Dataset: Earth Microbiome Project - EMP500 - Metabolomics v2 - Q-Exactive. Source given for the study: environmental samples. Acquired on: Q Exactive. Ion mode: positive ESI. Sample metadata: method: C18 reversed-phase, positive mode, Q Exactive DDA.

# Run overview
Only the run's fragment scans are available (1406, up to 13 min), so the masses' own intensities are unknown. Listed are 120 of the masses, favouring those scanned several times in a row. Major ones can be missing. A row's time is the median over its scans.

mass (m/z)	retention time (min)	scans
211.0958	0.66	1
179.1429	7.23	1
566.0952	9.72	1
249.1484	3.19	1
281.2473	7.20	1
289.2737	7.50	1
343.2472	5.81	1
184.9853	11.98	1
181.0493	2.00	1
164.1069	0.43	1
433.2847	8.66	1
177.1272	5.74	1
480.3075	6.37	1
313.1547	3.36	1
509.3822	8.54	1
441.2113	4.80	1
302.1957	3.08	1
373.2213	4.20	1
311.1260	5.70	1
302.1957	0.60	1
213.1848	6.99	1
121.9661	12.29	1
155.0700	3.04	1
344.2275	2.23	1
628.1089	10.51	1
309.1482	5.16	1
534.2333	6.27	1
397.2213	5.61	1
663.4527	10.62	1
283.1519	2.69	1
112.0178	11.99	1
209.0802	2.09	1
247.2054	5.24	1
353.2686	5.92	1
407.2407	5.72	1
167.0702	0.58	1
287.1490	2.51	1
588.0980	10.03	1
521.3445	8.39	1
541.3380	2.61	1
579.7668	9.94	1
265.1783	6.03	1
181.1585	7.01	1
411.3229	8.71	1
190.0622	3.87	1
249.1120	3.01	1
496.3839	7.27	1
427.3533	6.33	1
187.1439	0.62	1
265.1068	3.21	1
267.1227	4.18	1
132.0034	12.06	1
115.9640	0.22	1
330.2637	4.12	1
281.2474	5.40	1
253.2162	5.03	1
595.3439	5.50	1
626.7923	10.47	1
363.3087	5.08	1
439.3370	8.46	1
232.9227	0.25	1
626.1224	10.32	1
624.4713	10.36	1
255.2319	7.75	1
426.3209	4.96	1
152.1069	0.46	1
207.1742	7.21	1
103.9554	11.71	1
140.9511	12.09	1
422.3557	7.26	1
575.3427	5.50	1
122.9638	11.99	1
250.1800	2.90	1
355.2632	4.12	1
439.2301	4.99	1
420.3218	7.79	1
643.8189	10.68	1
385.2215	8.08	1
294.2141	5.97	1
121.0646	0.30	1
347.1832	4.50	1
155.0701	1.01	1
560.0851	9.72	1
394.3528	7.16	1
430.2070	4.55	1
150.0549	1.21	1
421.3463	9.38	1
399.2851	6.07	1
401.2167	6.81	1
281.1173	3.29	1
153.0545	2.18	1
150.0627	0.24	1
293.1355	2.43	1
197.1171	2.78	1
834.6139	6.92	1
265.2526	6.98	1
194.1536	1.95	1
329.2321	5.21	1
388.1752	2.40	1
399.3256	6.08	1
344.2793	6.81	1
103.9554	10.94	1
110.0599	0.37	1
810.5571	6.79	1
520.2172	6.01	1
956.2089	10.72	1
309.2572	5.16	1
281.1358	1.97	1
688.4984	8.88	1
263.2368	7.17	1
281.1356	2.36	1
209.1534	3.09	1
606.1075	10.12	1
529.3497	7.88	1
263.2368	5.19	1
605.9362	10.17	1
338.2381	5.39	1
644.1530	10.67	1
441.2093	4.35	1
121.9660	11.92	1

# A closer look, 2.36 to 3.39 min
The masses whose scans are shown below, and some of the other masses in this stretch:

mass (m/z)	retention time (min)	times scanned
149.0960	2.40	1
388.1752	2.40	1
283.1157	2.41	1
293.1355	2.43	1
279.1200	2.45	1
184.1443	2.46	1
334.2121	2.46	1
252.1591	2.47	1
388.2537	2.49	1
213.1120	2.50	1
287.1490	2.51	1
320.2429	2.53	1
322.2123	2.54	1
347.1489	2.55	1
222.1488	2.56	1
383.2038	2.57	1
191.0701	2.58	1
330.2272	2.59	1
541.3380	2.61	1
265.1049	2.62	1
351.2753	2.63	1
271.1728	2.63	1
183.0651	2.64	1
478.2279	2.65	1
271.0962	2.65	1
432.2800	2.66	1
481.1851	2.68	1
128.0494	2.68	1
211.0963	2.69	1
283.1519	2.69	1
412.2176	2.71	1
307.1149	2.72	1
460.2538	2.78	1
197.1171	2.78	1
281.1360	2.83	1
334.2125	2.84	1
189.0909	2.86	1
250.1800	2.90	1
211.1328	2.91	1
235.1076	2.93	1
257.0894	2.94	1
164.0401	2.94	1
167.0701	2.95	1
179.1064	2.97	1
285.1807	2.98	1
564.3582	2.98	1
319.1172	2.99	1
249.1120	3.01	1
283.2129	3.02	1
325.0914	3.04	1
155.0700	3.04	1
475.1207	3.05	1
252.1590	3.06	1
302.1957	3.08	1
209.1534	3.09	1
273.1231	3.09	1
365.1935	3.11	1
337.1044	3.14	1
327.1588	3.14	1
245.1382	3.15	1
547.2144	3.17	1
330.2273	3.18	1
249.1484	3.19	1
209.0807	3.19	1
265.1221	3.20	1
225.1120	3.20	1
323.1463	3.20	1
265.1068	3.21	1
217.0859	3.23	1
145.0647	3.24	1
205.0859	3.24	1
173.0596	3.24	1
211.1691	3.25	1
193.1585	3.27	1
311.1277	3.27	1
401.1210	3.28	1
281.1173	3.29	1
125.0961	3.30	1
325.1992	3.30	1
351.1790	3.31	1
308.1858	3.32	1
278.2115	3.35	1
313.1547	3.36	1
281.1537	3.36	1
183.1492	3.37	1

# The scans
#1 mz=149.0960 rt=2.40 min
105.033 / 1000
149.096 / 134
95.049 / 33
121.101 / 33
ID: Ion formula C10H13O+; adduct and structure open. Confidence 1.00.
Fragment ions:
  105.033 C7H5O+
  149.096 C10H13O+ (precursor)

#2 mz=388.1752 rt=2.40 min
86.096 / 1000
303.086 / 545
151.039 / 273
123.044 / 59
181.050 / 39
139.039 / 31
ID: Ion formula C21H26NO6+; adduct and structure open. Confidence 0.99. Likely class: Flavonoids.
Fragment ions:
  86.096 C5H12N+
  123.044 C7H7O2+
  151.039 C8H7O3+
  303.086 C16H15O6+

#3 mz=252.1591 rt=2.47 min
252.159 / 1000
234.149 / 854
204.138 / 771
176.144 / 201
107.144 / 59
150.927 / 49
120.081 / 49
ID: Ion formula C14H22NO3+; adduct and structure open. Confidence 0.96.
Fragment ions:
  120.081 C8H10N+
  176.144 C12H18N+
  204.138 C13H18NO+
  234.149 C14H20NO2+
  252.159 C14H22NO3+ (precursor)
Possible structures for C14H21NO3 [M+H]+ (probability):
  (2,3-dimethoxyphenyl)-piperidin-4-ylmethanol, COc1cccc(C(O)C2CCNCC2)c1OC, p=11%
  CC(O)c1ccc(N2CC(CO)OCC2C)cc1, p=3%
  something else, p=86%

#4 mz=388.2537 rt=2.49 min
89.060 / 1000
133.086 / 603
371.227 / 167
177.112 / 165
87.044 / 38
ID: [M+NH4]+ of C16H34O9: Octaethylene glycol, OCCOCCOCCOCCOCCOCCOCCOCCO. Confidence 0.91. Likely class: Organooxygen compounds.
Fragment ions:
  89.060 C4H9O2+ (piece *CCOCCO)
  133.086 C6H13O3+ (piece *CCOCCOCCO)
  177.112 C8H17O4+ (piece *CCOCCOCCOCCO)
  371.227 C16H35O9+
Possible structures for C16H34O9 [M+NH4]+ (probability):
  Octaethylene glycol, OCCOCCOCCOCCOCCOCCOCCOCCO, p=91%
  something else, p=9%

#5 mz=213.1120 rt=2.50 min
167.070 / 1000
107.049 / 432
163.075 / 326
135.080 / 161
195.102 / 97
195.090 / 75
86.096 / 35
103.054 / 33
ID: Ion formula C11H17O4+; adduct and structure open. Confidence 1.00. Likely class: Phenols.
Fragment ions:
  107.049 C7H7O+
  135.080 C9H11O+
  163.075 C10H11O2+
  167.070 C9H11O3+
  195.102 C11H15O3+

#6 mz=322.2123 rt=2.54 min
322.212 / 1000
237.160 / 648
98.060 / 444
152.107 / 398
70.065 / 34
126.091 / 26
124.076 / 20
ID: Ion C17H28N3O3+, likely [M+H]+ of C17H27N3O3; structure open. Confidence 0.73.
Fragment ions:
  70.065 C4H8N+
  98.060 C5H8NO+
  152.107 C9H14NO+
  237.160 C13H21N2O2+
  322.212 C17H28N3O3+ (precursor)

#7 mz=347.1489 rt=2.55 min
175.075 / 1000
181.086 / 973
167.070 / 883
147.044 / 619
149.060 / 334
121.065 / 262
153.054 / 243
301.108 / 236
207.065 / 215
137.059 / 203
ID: Ion formula C19H23O6+; adduct and structure open. Confidence 1.00.
Fragment ions:
  121.065 C8H9O+
  137.059 C8H9O2+
  147.044 C9H7O2+
  149.060 C9H9O2+
  153.054 C8H9O3+
  167.070 C9H11O3+
  175.075 C11H11O2+
  181.086 C10H13O3+
  207.065 C11H11O4+

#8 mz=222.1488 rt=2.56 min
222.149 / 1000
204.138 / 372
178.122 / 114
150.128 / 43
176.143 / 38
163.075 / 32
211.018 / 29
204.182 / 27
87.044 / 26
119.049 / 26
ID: Ion formula C13H20NO2+; adduct and structure open. Confidence 0.99.
Fragment ions:
  87.044 C4H7O2+
  119.049 C8H7O+
  150.128 C10H16N+
  163.075 C10H11O2+
  176.143 C12H18N+
  178.122 C11H16NO+
  204.138 C13H18NO+
  222.149 C13H20NO2+ (precursor)

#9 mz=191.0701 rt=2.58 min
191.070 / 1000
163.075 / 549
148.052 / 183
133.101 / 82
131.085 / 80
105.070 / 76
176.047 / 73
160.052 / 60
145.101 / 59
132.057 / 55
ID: Ion formula C11H11O3+; adduct and structure open. Confidence 1.00. Likely class: Cinnamic acids and derivatives.
Fragment ions:
  105.070 C8H9+
  148.052 C9H8O2+•
  160.052 C10H8O2+•
  163.075 C10H11O2+
  176.047 C10H8O3+•
  191.070 C11H11O3+ (precursor)

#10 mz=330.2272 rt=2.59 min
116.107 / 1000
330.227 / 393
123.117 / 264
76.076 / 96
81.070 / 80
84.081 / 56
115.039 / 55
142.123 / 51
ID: Ion C17H32NO5+, likely [M+H]+ of C17H31NO5; structure open. Confidence 0.97. Likely class: Fatty Acyls.
Fragment ions:
  76.076 C3H10NO+
  81.070 C6H9+
  84.081 C5H10N+
  115.039 C5H7O3+
  116.107 C6H14NO+
  123.117 C9H15+
  142.123 C8H16NO+
  330.227 C17H32NO5+ (precursor)
Possible structures for C17H31NO5 [M+H]+ (probability):
  COCCN1C(C)(C)CC(OC(=O)CCCC(=O)O)CC1(C)C (in silico), p=9%
  COCCN1C(C)(C)CC(OC(=O)CCC(=O)OC)CC1(C)C (in silico), p=6%
  something else, p=85%

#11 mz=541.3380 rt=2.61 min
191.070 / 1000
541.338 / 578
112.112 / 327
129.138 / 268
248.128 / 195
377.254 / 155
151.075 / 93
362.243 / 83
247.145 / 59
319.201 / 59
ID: Ion C30H45N4O5+, likely [M+H]+ of C30H44N4O5; structure open. Confidence 0.90.
Fragment ions:
  112.112 C7H14N+
  129.138 C7H17N2+
  151.075 C9H11O2+
  191.070 C11H11O3+
  247.145 C14H19N2O2+
  248.128 C14H18NO3+
  319.201 C18H27N2O3+
  362.243 C20H32N3O3+
  377.254 C20H33N4O3+
  541.338 C30H45N4O5+ (precursor)

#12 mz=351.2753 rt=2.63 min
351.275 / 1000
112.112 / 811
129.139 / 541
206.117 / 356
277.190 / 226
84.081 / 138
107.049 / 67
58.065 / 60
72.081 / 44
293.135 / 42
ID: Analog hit: FA 8:2;O amide of spermine | [M+H-H2O]+ | delta +27.9949 | +CO. Ion formula C19H35N4O2+. Treat the relationship as a lead only.
Fragment ions:
  58.065 C3H8N+
  72.081 C4H10N+
  84.081 C5H10N+
  112.112 C7H14N+
  129.139 C7H17N2+
  206.117 C12H16NO2+
  277.190 C16H25N2O2+
  351.275 C19H35N4O2+ (precursor)

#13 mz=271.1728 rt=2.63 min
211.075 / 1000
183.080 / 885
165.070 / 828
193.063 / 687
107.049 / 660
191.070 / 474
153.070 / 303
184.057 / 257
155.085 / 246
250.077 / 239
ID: No formula scored well. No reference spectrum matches.

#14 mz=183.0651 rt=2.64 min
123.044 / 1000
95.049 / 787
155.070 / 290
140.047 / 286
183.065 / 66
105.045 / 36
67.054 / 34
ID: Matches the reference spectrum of Syringaldehyde. Formula C9H10O4, ion [M+H]+, structure COc1cc(C=O)cc(OC)c1O. Compound class: Benzenoids > Phenols.
Fragment ions:
  67.054 C5H7+
  95.049 C6H7O+
  123.044 C7H7O2+
  140.047 C7H8O3+•
  155.070 C8H11O3+
  183.065 C9H11O4+ (precursor)

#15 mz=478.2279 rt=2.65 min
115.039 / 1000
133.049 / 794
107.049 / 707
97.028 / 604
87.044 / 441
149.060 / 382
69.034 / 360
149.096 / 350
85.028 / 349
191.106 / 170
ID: C21H32O11, [M+NH4]+, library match (level 2). SMILES CC(CCc1ccc(O)cc1)OC1OC(COC2OCC(O)(CO)C2O)C(O)C(O)C1O A positional isomer or stereoisomer could give the same spectrum. Class: Lipids and lipid-like molecules > Fatty Acyls.
Fragment ions:
  69.034 C4H5O+
  85.028 C4H5O2+
  87.044 C4H7O2+
  97.028 C5H5O2+
  107.049 C7H7O+
  115.039 C5H7O3+
  133.049 C5H9O4+
  149.060 C9H9O2+
  149.096 C10H13O+
  191.106 C12H15O2+

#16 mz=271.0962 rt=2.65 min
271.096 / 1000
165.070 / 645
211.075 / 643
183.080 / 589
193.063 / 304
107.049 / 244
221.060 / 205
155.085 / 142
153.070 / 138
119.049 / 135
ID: Ion C16H15O4+, likely [M+H]+ of C16H14O4; structure open. Confidence 0.92. Likely class: Stilbenes.
Fragment ions:
  107.049 C7H7O+
  119.049 C8H7O+
  153.070 C12H9+
  155.085 C12H11+
  165.070 C13H9+
  183.080 C13H11O+
  211.075 C14H11O2+
  221.060 C15H9O2+
  271.096 C16H15O4+ (precursor)
Possible structures for C16H14O4 [M+H]+ (probability):
  COc1cc(C=Cc2ccc(O)c(C=O)c2)ccc1O, p=12%
  COc1cc(C=Cc2ccc(O)cc2)cc(C=O)c1O (in silico), p=5%
  something else, p=83%

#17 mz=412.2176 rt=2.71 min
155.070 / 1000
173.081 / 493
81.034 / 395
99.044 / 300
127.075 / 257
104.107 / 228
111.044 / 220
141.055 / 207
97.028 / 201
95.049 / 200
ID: Ion formula C17H34NO10+; adduct and structure open. Confidence 0.94.
Fragment ions:
  81.034 C5H5O+
  95.049 C6H7O+
  97.028 C5H5O2+
  99.044 C5H7O2+
  111.044 C6H7O2+
  127.075 C7H11O2+
  141.055 C7H9O3+
  155.070 C8H11O3+
  173.081 C8H13O4+

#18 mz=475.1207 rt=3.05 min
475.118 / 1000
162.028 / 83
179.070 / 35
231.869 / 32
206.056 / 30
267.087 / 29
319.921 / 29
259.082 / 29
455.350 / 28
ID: Ion formula probably C21H24NaO11+.

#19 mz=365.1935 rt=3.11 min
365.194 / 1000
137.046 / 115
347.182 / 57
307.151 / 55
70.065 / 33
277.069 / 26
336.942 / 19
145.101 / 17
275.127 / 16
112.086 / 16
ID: Small ions: 145.101 C11H13+, 137.046 C5H5N4O+, 112.086 C5H10N3+, 70.065 C4H8N+. Formula candidates: C16H25N6O4+, score 0.41. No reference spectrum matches.

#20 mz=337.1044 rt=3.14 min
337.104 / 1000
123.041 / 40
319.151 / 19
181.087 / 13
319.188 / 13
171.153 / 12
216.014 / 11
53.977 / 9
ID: Ion formula probably C18H18NaO5+. This scan alone may not settle the call.

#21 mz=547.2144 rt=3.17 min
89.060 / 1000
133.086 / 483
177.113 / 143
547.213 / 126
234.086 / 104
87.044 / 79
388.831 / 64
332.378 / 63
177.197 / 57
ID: Small ions: 133.086 C6H13O3+, 89.060 C4H9O2+, 87.044 C4H7O2+. No formula scored well. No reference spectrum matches.

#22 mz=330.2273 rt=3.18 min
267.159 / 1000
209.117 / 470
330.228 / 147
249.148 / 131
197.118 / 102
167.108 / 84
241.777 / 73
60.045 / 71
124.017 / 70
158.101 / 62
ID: Ion formula C17H32NO5+; adduct and structure open. Confidence 0.98. Likely class: Fatty Acyls. This scan alone may not settle the call.
Fragment ions:
  60.045 C2H6NO+
  197.118 C11H17O3+
  249.148 C15H21O3+
  267.159 C15H23O4+
  330.228 C17H32NO5+ (precursor)

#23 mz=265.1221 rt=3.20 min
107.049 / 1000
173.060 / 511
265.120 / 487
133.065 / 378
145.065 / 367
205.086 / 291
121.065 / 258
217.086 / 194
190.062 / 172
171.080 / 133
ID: Ion formula C18H17O2+; adduct and structure open. Confidence 1.00.
Fragment ions:
  107.049 C7H7O+
  121.065 C8H9O+
  133.065 C9H9O+
  145.065 C10H9O+
  171.080 C12H11O+
  173.060 C11H9O2+
  265.120 C18H17O2+ (precursor)

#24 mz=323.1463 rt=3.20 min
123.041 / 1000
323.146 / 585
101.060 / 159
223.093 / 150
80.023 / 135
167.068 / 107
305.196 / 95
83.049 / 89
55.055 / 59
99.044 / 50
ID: Ion C15H24NaO6+, likely [M+Na]+ of C15H24O6; structure open. Confidence 0.88.
Fragment ions:
  55.055 C4H7+
  83.049 C5H7O+
  99.044 C5H7O2+
  101.060 C5H9O2+
  123.041 C5H8NaO2+
  167.068 C7H12NaO3+
  223.093 C10H16NaO4+
  323.146 C15H24NaO6+ (precursor)

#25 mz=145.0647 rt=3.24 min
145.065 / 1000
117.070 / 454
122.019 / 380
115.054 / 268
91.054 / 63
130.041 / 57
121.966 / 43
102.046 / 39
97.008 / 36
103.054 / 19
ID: Ion formula C10H9O+; adduct and structure open. Confidence 1.00.
Fragment ions:
  91.054 C7H7+
  103.054 C8H7+
  115.054 C9H7+
  117.070 C9H9+
  130.041 C9H6O+•
  145.065 C10H9O+ (precursor)

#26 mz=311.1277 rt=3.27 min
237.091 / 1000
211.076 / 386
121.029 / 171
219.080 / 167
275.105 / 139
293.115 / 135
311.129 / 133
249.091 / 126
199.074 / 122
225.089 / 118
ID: Ion C19H19O4+, likely [M+H]+ of C19H18O4; structure open. Confidence 0.82.
Fragment ions:
  121.029 C7H5O2+
  199.074 C13H11O2+
  211.076 C14H11O2+
  219.080 C16H11O+
  237.091 C16H13O2+
  249.091 C17H13O2+
  311.129 C19H19O4+ (precursor)
Possible structures for C19H18O4 [M+H]+ (probability):
  O=C1CCc2ccc(O)c(c2)-c2cc(ccc2O)CCC2OC12, p=9%
  O=C1C=CC(O)Cc2ccc(O)c(c2)-c2cc(ccc2O)CC1, p=7%
  O=C1C=CCCc2ccc(O)c(c2)-c2cc(ccc2O)CC1O, p=5%
  O=C1Cc2ccc(O)c(c2)-c2cc(ccc2O)CCCC2OC12, p=5%
  something else, p=74%

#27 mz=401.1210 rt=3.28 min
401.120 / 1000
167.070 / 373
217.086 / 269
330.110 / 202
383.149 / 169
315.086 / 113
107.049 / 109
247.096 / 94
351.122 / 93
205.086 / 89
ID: Reads as metal adduct ion. Confidence 0.50.

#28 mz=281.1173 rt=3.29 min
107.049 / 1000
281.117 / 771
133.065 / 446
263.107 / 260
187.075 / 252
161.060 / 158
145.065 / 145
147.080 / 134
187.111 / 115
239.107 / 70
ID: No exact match. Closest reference: Enterodiol, OCC(Cc1cccc(O)c1)C(CO)Cc1cccc(O)c1 ([M+H-H2O]+ 285.1485), shifted by -4.0313 (-H4). Ion formula C18H17O3+. Treat the relationship as a lead only.
Fragment ions:
  107.049 C7H7O+
  133.065 C9H9O+
  145.065 C10H9O+
  147.080 C10H11O+
  263.107 C18H15O2+
  281.117 C18H17O3+ (precursor)

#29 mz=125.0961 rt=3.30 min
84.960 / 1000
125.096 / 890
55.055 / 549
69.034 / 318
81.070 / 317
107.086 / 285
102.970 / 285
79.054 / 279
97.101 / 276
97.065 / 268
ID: Ion C8H13O+, likely [M+H]+ of C8H12O; structure open. Confidence 0.74.
Fragment ions:
  55.055 C4H7+
  69.034 C4H5O+
  79.054 C6H7+
  81.070 C6H9+
  97.065 C6H9O+
  97.101 C7H13+
  107.086 C8H11+
  125.096 C8H13O+ (precursor)

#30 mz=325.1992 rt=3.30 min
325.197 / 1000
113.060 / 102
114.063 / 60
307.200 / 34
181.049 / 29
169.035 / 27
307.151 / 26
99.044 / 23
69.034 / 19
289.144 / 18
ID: Small ions: 113.060 C6H9O2+, 99.044 C5H7O2+, 69.034 C4H5O+. No formula scored well. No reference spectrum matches.

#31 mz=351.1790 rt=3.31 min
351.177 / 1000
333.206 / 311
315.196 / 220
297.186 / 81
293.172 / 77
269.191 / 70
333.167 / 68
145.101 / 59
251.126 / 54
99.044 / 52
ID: Neutral losses: H2O to 333.167. Small ions: 145.101 C11H13+, 99.044 C5H7O2+. No formula scored well. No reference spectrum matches.

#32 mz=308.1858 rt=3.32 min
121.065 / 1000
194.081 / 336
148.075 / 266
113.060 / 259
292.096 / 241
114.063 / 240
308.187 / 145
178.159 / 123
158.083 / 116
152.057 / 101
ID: Ion formula probably C17H26NO4+. Confidence 0.78.
Fragment ions:
  113.060 C6H9O2+
  121.065 C8H9O+
  148.075 C9H10NO+
  178.159 C12H20N+
  194.081 C10H12NO3+
  308.187 C17H26NO4+ (precursor)

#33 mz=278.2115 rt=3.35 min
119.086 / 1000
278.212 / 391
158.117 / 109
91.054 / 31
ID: Ion formula C17H28NO2+; adduct and structure open. Confidence 1.00.
Fragment ions:
  119.086 C9H11+
  158.117 C8H16NO2+
  278.212 C17H28NO2+ (precursor)
Possible structures for C17H28NO2 [M]+ (probability):
  CCc1ccc(C[N+](C)(C)CCCCCC(=O)O)cc1 (in silico), p=15%
  something else, p=85%

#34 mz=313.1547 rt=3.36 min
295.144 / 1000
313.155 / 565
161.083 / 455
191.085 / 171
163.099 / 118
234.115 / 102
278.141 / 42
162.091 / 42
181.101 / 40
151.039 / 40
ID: Ion C18H21N2O3+, likely [M+H]+ of C18H20N2O3; structure open. Confidence 0.92.
Fragment ions:
  151.039 C8H7O3+
  161.083 C10H11NO+•
  162.091 C10H12NO+
  163.099 C10H13NO+•
  181.101 C14H13+
  191.085 C15H11+
  234.115 C16H14N2+•
  295.144 C18H19N2O2+
  313.155 C18H21N2O3+ (precursor)

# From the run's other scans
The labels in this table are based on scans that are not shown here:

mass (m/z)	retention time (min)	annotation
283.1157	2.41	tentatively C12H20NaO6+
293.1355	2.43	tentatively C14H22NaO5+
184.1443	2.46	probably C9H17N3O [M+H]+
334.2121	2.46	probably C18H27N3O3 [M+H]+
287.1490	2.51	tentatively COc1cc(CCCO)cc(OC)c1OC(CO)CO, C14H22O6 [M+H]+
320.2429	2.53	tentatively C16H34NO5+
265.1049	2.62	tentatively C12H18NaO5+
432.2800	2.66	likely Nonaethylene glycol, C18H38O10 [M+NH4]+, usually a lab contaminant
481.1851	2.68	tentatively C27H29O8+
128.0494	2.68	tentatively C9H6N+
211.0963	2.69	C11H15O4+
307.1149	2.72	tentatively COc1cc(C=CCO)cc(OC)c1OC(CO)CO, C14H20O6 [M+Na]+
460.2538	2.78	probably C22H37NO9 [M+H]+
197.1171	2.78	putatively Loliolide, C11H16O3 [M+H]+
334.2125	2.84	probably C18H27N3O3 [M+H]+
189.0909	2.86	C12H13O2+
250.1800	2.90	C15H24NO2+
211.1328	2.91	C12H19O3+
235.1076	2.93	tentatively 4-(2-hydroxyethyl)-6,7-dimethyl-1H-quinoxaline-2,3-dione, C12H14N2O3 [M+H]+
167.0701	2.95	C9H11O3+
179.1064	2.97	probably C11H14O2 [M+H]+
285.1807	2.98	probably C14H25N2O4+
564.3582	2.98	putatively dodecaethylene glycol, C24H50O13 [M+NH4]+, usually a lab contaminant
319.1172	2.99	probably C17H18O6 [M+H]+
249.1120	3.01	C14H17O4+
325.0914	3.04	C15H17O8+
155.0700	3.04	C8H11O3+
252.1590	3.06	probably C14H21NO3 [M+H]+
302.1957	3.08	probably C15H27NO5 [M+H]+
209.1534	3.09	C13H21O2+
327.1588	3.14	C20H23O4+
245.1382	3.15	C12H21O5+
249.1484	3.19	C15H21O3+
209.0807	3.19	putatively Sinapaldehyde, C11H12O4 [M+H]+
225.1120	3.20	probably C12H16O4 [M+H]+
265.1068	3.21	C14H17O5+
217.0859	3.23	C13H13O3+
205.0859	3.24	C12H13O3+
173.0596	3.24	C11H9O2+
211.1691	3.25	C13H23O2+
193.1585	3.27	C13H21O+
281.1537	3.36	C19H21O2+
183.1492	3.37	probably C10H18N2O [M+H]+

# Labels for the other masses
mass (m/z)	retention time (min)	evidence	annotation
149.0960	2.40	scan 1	C10H13O+
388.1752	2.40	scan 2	C21H26NO6+
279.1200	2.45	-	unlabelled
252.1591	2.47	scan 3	C14H22NO3+
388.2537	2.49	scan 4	Octaethylene glycol, C16H34O9 [M+NH4]+, usually a lab contaminant
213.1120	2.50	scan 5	C11H17O4+
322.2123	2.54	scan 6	probably C17H27N3O3 [M+H]+
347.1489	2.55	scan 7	C19H23O6+
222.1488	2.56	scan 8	C13H20NO2+
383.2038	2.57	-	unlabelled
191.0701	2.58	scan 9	C11H11O3+
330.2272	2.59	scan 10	probably C17H31NO5 [M+H]+
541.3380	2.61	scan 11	probably C30H44N4O5 [M+H]+
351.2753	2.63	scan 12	C19H35N4O2+
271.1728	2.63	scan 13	unlabelled
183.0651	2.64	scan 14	putatively Syringaldehyde, C9H10O4 [M+H]+
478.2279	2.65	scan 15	putatively CC(CCc1ccc(O)cc1)OC1OC(COC2OCC(O)(CO)C2O)C(O)C(O)C1O or an isomer, C21H32O11 [M+NH4]+
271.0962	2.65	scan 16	probably C16H14O4 [M+H]+
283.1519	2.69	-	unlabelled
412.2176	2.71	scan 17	C17H34NO10+
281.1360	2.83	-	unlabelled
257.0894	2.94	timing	probably [M+Na]+ of the molecule that gives 235.1076 (C12H14N2O3)
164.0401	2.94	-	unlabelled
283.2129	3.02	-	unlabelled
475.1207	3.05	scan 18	tentatively C21H24NaO11+
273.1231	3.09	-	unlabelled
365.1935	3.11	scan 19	unlabelled
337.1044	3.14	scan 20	tentatively C18H18NaO5+
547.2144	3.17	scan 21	unlabelled
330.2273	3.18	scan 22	probably C17H32NO5+
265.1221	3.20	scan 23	C18H17O2+
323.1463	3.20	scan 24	probably C15H24O6 [M+Na]+
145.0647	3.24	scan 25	C10H9O+
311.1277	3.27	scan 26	probably C19H18O4 [M+H]+
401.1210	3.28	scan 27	probably a metal adduct ion
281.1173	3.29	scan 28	C18H17O3+
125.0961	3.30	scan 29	probably C8H12O [M+H]+
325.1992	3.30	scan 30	unlabelled
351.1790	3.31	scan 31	unlabelled
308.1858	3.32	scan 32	tentatively C17H26NO4+
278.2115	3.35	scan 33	C17H28NO2+
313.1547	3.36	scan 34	probably C18H20N2O3 [M+H]+

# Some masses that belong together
- At 2.93 min, 2 masses probably come from one molecule, tentatively 4-(2-hydroxyethyl)-6,7-dimethyl-1H-quinoxaline-2,3-dione (C12H14N2O3): 235.1076 [M+H]+ and 257.0894 [M+Na]+.